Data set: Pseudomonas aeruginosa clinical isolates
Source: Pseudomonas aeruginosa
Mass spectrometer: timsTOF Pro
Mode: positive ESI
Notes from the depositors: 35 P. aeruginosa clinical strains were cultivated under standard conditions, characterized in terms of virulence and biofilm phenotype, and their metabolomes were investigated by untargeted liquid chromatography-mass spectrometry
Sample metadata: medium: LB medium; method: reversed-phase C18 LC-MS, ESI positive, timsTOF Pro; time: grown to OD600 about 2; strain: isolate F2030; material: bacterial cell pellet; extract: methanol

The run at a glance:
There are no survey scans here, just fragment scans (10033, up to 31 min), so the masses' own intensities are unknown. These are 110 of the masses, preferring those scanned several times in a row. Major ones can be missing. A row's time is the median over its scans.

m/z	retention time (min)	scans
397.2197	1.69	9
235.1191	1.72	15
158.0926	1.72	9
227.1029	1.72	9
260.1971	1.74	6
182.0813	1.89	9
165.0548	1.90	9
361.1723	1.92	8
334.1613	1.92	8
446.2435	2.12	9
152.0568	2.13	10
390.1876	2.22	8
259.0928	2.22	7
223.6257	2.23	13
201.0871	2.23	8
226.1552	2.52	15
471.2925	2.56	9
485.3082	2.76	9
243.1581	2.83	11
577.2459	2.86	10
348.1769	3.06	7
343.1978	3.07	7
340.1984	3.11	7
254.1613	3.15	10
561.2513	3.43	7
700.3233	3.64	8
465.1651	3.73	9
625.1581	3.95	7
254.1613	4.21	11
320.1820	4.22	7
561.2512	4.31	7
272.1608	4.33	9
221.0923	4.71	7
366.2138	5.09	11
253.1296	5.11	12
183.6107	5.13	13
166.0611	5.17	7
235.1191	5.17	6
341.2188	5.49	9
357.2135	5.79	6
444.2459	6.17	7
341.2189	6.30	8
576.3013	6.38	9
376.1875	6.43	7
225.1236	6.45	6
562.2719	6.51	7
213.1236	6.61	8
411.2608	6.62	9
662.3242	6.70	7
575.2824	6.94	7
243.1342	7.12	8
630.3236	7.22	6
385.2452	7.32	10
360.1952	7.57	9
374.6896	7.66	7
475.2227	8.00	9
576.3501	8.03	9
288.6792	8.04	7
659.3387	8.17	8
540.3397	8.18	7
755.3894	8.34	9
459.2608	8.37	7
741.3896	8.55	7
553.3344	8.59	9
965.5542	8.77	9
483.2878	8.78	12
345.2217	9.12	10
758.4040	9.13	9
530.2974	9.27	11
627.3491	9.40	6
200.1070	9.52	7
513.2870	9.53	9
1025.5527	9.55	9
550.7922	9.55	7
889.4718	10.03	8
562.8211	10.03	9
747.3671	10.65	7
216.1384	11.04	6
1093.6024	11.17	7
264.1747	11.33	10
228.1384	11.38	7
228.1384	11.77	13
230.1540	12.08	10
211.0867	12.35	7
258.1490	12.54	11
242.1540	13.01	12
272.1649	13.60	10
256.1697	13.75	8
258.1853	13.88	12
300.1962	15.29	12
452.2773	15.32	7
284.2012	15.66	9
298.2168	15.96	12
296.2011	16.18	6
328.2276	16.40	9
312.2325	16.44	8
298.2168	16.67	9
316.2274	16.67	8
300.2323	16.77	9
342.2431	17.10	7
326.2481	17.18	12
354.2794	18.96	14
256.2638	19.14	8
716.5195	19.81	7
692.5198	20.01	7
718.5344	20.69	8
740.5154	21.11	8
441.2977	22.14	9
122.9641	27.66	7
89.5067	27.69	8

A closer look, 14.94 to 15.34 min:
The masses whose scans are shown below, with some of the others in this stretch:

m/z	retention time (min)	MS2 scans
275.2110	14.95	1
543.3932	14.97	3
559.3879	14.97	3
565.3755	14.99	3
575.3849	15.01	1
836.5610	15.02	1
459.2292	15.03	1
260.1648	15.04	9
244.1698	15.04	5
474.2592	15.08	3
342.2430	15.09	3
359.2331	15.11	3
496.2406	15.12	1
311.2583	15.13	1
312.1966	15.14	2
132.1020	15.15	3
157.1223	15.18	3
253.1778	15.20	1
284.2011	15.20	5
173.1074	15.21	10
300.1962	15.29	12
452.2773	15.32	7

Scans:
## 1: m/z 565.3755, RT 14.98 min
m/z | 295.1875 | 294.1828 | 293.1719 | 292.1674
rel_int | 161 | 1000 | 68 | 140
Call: Composition C36H50N2NaO2+; not identified further.
Peaks: 294.1828 C18H25NNaO+; 292.1674 C18H23NNaO+

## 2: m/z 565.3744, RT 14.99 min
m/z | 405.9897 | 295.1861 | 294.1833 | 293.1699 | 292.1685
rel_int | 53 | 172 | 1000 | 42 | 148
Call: Composition C36H50N2NaO2+; not identified further.
Peaks: 294.1833 C18H25NNaO+; 292.1685 C18H23NNaO+

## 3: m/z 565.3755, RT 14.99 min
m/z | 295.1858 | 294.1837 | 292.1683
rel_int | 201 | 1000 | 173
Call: Composition C36H50N2NaO2+; not identified further.
Peaks: 294.1837 C18H25NNaO+; 292.1683 C18H23NNaO+

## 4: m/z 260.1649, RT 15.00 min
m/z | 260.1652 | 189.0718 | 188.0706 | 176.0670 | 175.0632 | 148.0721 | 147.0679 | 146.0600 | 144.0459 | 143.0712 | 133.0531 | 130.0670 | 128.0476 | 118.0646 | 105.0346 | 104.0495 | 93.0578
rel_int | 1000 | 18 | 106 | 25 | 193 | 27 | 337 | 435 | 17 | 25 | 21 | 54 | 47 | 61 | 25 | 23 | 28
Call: Tentative: 2-heptyl-3-hydroxy-4(1H)-Quinolone (C16H21NO2, [M+H]+), CCCCCCCc1[nH]c2ccccc2c(=O)c1O, or a close isomer. Class: Organoheterocyclic compounds > Quinolines and derivatives.
Peaks: 260.1652 C16H22NO2+ precursor; 188.0706 C11H10NO2+; 175.0632 C10H9NO2+•; 147.0679 C9H9NO+•; 146.0600 C9H8NO+; 118.0646 C8H8N+; 104.0495 C7H6N+

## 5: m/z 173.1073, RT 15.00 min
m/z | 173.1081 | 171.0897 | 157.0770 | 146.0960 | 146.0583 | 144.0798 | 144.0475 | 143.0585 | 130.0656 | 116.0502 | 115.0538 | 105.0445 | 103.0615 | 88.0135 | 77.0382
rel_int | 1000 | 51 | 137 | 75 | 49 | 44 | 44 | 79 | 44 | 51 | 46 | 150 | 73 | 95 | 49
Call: Composition C11H13N2+; not identified further.
Peaks: 173.1081 C11H13N2+ precursor; 157.0770 C10H9N2+; 146.0960 C10H12N+; 130.0656 C9H8N+; 116.0502 C8H6N+; 115.0538 C9H7+; 105.0445 C6H5N2+; 77.0382 C6H5+

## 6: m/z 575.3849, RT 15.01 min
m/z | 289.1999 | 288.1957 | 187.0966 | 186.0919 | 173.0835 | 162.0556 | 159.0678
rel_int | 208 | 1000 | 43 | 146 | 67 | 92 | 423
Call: C36H51N2O4+; most likely C18H25NO2 as [2M+H]+. No structure assigned. Another ion of the same compound would help confirm this.
Peaks: 288.1957 C18H26NO2+; 186.0919 C12H12NO+; 162.0556 C9H8NO2+; 159.0678 C10H9NO+•

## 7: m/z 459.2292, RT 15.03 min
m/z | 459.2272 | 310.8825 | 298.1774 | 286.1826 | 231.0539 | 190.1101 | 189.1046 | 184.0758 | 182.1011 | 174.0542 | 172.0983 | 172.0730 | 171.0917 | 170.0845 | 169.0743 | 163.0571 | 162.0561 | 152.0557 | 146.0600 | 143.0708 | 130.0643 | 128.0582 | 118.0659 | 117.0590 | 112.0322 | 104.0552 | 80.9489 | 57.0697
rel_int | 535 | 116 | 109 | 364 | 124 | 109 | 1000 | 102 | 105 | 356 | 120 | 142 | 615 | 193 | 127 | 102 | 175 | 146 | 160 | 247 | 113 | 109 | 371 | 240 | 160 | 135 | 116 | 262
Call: Small ions: 171.0917 C11H11N2+, 143.0708 C7H11O3+, 57.0697 C4H9+.

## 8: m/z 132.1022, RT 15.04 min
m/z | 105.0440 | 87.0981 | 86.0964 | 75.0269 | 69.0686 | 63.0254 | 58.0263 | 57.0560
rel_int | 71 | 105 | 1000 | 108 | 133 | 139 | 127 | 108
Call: C6H14NO2+; most likely C6H13NO2 as [M+H]+. No structure assigned.
Peaks: 86.0964 C5H12N+

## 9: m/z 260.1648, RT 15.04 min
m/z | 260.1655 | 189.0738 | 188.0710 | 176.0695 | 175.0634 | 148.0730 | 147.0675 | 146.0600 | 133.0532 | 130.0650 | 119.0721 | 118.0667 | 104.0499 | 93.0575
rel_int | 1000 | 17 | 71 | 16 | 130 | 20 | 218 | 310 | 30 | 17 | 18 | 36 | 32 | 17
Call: Tentative: 2-heptyl-3-hydroxy-4(1H)-Quinolone (C16H21NO2, [M+H]+), CCCCCCCc1[nH]c2ccccc2c(=O)c1O, or a close isomer.
Peaks: 260.1655 C16H22NO2+ precursor; 188.0710 C11H10NO2+; 175.0634 C10H9NO2+•; 147.0675 C9H9NO+•; 146.0600 C9H8NO+; 130.0650 C9H8N+; 104.0499 C7H6N+

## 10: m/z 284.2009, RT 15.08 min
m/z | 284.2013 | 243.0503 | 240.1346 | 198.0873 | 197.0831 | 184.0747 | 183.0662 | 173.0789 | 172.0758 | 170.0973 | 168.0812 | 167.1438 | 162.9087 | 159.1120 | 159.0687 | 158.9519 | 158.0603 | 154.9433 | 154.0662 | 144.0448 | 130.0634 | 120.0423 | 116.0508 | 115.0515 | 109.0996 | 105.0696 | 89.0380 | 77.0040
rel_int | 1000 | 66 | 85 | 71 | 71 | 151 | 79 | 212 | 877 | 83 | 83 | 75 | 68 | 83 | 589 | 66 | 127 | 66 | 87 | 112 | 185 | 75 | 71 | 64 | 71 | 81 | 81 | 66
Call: C19H26NO+; most likely C19H25NO as [M+H]+. No structure assigned.
Candidates for C19H25NO [M+H]+, with the chance of each: CCCCCCCCC=Cc1cc(=O)c2ccccc2[nH]1 (in silico): 0.13; other: 0.87
Peaks: 284.2013 C19H26NO+ precursor; 172.0758 C11H10NO+; 170.0973 C12H12N+; 168.0812 C12H10N+; 167.1438 C11H19O+; 159.0687 C10H9NO+•; 158.0603 C10H8NO+; 144.0448 C9H6NO+; 105.0696 C8H9+; 89.0380 C7H5+

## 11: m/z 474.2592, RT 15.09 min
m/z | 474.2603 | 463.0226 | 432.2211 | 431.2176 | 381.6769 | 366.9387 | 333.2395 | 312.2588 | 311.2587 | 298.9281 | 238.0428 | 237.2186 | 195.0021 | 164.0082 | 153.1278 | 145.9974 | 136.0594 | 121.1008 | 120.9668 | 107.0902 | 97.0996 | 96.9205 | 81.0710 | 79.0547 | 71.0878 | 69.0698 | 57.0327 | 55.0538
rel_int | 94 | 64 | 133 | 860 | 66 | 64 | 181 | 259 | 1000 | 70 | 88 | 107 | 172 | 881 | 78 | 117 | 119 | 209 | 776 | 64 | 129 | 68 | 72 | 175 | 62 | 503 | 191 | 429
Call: C21H42NNaO7P+; most likely C21H42NO7P as [M+Na]+. No structure assigned.
Peaks: 474.2603 C21H42NNaO7P+ precursor; 431.2176 C19H37NaO7P+; 333.2395 C19H34NaO3+; 311.2587 C19H35O3+; 237.2186 C14H30NaO+; 195.0021 C3H9NaO6P+; 164.0082 C2H8NNaO4P+; 153.1278 C10H17O+; 145.9974 C2H6NNaO3P+; 121.1008 C9H13+; 79.0547 C6H7+; 69.0698 C5H9+; 57.0327 C3H5O+; 55.0538 C4H7+

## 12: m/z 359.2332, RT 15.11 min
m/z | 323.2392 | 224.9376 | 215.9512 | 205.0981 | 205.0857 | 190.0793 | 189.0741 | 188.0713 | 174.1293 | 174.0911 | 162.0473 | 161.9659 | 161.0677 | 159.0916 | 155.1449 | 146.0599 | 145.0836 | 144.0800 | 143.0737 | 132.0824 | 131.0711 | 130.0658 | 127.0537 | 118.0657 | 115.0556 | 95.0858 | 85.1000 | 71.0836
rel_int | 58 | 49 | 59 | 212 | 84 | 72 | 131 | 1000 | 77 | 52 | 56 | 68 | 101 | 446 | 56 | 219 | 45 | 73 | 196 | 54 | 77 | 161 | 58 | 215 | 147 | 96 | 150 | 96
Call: Formula C21H30N2O3, ion [M+H]+. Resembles C10:0 N-Acyl Tryptophan (CCCCCCCCCC(=O)NC(Cc1c[nH]c2ccccc12)C(=O)O) but not peak for peak; possibly an isomer.
Peaks: 205.0981 C11H13N2O2+; 188.0713 C11H10NO2+; 159.0916 C10H11N2+; 146.0599 C9H8NO+; 143.0737 C10H9N+•; 130.0658 C9H8N+; 118.0657 C8H8N+; 95.0858 C7H11+

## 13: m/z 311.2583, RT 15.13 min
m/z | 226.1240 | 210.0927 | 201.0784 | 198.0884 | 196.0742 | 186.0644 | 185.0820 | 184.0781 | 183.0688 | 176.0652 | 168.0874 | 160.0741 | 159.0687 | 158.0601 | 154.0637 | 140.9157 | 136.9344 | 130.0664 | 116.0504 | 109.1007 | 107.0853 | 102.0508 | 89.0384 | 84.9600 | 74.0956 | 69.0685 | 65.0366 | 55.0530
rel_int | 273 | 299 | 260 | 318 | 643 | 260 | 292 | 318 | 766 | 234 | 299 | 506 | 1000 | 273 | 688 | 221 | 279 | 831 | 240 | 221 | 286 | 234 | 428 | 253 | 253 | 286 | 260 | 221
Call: Small ions: 109.1007 C8H13+, 107.0853 C8H11+, 89.0384 C7H5+.

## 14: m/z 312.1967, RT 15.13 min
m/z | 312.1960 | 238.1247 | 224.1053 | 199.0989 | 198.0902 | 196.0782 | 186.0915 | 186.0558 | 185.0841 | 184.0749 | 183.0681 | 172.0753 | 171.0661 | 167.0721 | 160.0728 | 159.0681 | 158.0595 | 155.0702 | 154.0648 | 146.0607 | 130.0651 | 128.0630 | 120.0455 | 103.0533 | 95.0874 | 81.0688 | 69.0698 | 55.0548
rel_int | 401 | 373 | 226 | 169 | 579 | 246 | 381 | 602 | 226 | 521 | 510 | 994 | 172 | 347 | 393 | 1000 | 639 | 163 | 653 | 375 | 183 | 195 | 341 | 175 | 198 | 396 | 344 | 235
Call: Candidate ion formulas, none certain: C20H26NO2+, score 0.70. If right, neutral C20H25NO2, [M+H]+. If C20H26NO2+: fragments: 186.0915 C12H12NO+, 186.0558 C11H8NO2+, 184.0749 C12H10NO+, 172.0753 C11H10NO+, 158.0595 C10H8NO+, 154.0648 C11H8N+, 146.0607 C9H8NO+, 130.0651 C9H8N+, 103.0533 C8H7+, 69.0698 C5H9+, 55.0548 C4H7+.

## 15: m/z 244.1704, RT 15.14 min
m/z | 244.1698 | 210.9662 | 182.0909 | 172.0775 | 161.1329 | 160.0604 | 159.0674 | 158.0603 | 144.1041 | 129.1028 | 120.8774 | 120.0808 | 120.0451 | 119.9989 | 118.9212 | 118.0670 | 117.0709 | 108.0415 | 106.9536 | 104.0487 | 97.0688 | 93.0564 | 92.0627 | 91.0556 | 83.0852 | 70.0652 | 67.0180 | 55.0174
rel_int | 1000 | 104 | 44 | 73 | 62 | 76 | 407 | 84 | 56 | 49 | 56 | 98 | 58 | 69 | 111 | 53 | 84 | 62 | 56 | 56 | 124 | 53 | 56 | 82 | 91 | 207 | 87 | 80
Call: C16H22NO+; most likely C16H21NO as [M+H]+. No structure assigned. This scan alone may not settle the call.
Candidates for C16H21NO [M+H]+, with the chance of each: HHQ, CCCCCCCc1cc(=O)c2ccccc2[nH]1: 0.16; 2-hexyl-3-methyl-1H-quinolin-4-one, CCCCCCc1[nH]c2ccccc2c(=O)c1C (in silico): 0.04; other: 0.80
Peaks: 244.1698 C16H22NO+ precursor; 161.1329 C12H17+; 159.0674 C10H9NO+•; 158.0603 C10H8NO+; 120.0808 C8H10N+; 120.0451 C7H6NO+; 117.0709 C9H9+; 104.0487 C7H6N+; 92.0627 C7H8+•; 83.0852 C6H11+; 70.0652 C4H8N+; 67.0180 C4H3O+; 55.0174 C3H3O+

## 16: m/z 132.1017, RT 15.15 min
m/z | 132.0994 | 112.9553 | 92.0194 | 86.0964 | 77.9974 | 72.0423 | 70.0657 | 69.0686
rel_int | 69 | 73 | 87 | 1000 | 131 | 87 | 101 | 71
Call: C6H14NO2+; most likely C6H13NO2 as [M+H]+. No structure assigned.
Peaks: 86.0964 C5H12N+; 70.0657 C4H8N+

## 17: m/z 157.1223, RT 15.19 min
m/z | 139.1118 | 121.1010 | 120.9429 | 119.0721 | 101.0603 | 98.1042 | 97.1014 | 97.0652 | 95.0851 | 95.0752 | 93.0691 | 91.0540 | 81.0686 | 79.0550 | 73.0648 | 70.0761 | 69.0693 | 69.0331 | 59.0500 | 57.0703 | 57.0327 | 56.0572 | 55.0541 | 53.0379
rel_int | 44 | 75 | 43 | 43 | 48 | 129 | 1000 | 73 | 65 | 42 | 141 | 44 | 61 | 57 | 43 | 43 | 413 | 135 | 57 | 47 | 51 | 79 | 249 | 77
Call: C9H17O2+; most likely C9H16O2 as [M+H]+. No structure assigned. Class: Lactones.
Peaks: 139.1118 C9H15O+; 121.1010 C9H13+; 101.0603 C5H9O2+; 97.1014 C7H13+; 97.0652 C6H9O+; 95.0851 C7H11+; 93.0691 C7H9+; 91.0540 C7H7+; 79.0550 C6H7+; 73.0648 C4H9O+; 69.0693 C5H9+; 69.0331 C4H5O+; 59.0500 C3H7O+; 57.0703 C4H9+; 57.0327 C3H5O+; 55.0541 C4H7+; 53.0379 C4H5+

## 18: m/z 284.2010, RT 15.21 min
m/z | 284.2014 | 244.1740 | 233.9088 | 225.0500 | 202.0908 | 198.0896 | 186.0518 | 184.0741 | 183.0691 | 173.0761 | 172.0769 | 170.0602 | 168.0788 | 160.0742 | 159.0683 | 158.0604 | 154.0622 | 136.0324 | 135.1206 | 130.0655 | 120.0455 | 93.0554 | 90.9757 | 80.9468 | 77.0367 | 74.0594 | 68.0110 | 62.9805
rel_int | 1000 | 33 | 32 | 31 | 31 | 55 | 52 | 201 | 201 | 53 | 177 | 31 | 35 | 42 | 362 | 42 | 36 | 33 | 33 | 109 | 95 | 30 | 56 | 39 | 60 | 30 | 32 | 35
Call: Small ions: 130.0655 C9H8N+, 74.0594 C3H8NO+. Possible markers: 130.0655 (indole methylene).

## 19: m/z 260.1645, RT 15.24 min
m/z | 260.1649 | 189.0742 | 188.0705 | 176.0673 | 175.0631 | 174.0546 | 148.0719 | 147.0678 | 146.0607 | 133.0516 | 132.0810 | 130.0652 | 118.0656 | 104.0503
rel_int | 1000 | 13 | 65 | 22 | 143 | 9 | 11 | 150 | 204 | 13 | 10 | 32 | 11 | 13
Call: [M+H]+, C16H21NO2, c1cccc2[nH]c(CCCCCCC)c(O)c(=O)c12, 2-heptyl-3-hydroxy-4(1H)-Quinolone [level 2]. Belongs to Organoheterocyclic compounds > Quinolines and derivatives.
Peaks: 260.1649 C16H22NO2+ precursor; 188.0705 C11H10NO2+; 175.0631 C10H9NO2+•; 174.0546 C10H8NO2+; 147.0678 C9H9NO+•; 146.0607 C9H8NO+; 130.0652 C9H8N+; 118.0656 C8H8N+; 104.0503 C7H6N+

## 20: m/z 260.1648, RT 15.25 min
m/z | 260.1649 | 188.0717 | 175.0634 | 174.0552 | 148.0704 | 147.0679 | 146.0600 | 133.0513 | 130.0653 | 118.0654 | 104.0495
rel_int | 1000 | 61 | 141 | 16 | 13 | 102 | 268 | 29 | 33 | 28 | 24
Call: C16H21NO2, seen as [M+H]+. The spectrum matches 2-heptyl-3-hydroxy-4(1H)-Quinolone, c12ccccc1c(=O)c(O)c(CCCCCCC)[nH]2 (MSI level 2). Compound class: Quinolines and derivatives.
Peaks: 260.1649 C16H22NO2+ precursor; 175.0634 C10H9NO2+•; 174.0552 C10H8NO2+; 147.0679 C9H9NO+•; 146.0600 C9H8NO+; 130.0653 C9H8N+; 118.0654 C8H8N+; 104.0495 C7H6N+

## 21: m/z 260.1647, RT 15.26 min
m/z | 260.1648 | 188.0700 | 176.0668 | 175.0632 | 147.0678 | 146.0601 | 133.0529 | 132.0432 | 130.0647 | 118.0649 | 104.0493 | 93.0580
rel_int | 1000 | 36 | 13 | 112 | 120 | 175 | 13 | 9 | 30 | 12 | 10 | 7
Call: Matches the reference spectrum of 2-heptyl-3-hydroxy-4(1H)-Quinolone. Formula C16H21NO2, ion [M+H]+, structure CCCCCCCc1[nH]c2ccccc2c(=O)c1O.
Peaks: 260.1648 C16H22NO2+ precursor; 188.0700 C11H10NO2+; 175.0632 C10H9NO2+•; 147.0678 C9H9NO+•; 146.0601 C9H8NO+; 130.0647 C9H8N+; 118.0649 C8H8N+; 104.0493 C7H6N+

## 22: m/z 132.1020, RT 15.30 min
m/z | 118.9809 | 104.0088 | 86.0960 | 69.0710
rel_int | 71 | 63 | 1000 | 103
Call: C6H14NO2+; most likely C6H13NO2 as [M+H]+. No structure assigned. Class: Carboxylic acids and derivatives.
Candidates for C6H13NO2 [M+H]+, with the chance of each: Isoleucine, CCC(C)C(N)C(=O)O: 0.37; Leucine, CC(C)CC(N)C(=O)O: 0.13; Norleucine, CCCCC(N)C(=O)O: 0.05; other: 0.45
Peaks: 86.0960 C5H12N+

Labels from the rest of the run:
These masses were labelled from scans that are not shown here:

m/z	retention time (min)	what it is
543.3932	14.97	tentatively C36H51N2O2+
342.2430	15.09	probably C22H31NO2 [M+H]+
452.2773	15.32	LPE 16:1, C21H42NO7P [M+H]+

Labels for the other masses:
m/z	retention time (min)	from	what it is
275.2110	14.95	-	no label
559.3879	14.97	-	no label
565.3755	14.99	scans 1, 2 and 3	C36H50N2NaO2+
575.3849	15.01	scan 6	probably C18H25NO2 [2M+H]+
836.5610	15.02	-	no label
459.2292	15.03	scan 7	no label
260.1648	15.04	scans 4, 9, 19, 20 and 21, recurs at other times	putatively 2-heptyl-3-hydroxy-4(1H)-Quinolone, C16H21NO2 [M+H]+ (perhaps background, or a peak's tail)
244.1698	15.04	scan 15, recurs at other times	probably C16H21NO [M+H]+ (perhaps background, or a peak's tail)
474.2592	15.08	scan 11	probably C21H42NO7P [M+Na]+
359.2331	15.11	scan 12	tentatively C10:0 N-Acyl Tryptophan or an isomer, C21H30N2O3 [M+H]+
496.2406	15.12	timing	probably [M+2Na-H]+ of the molecule that gives 474.2592 (C21H42NO7P)
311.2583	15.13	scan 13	no label
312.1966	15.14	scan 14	no label
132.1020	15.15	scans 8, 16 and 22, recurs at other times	probably C6H13NO2 [M+H]+ (perhaps background, or a peak's tail)
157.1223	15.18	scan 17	probably C9H16O2 [M+H]+
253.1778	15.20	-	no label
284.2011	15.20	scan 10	probably C19H25NO [M+H]+
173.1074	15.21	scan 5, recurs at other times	C11H13N2+ (perhaps background, or a peak's tail)
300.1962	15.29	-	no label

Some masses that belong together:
- At 15.08 min, 2 masses probably come from one molecule, C21H42NO7P: 474.2592 [M+Na]+ and 496.2406 [M+2Na-H]+.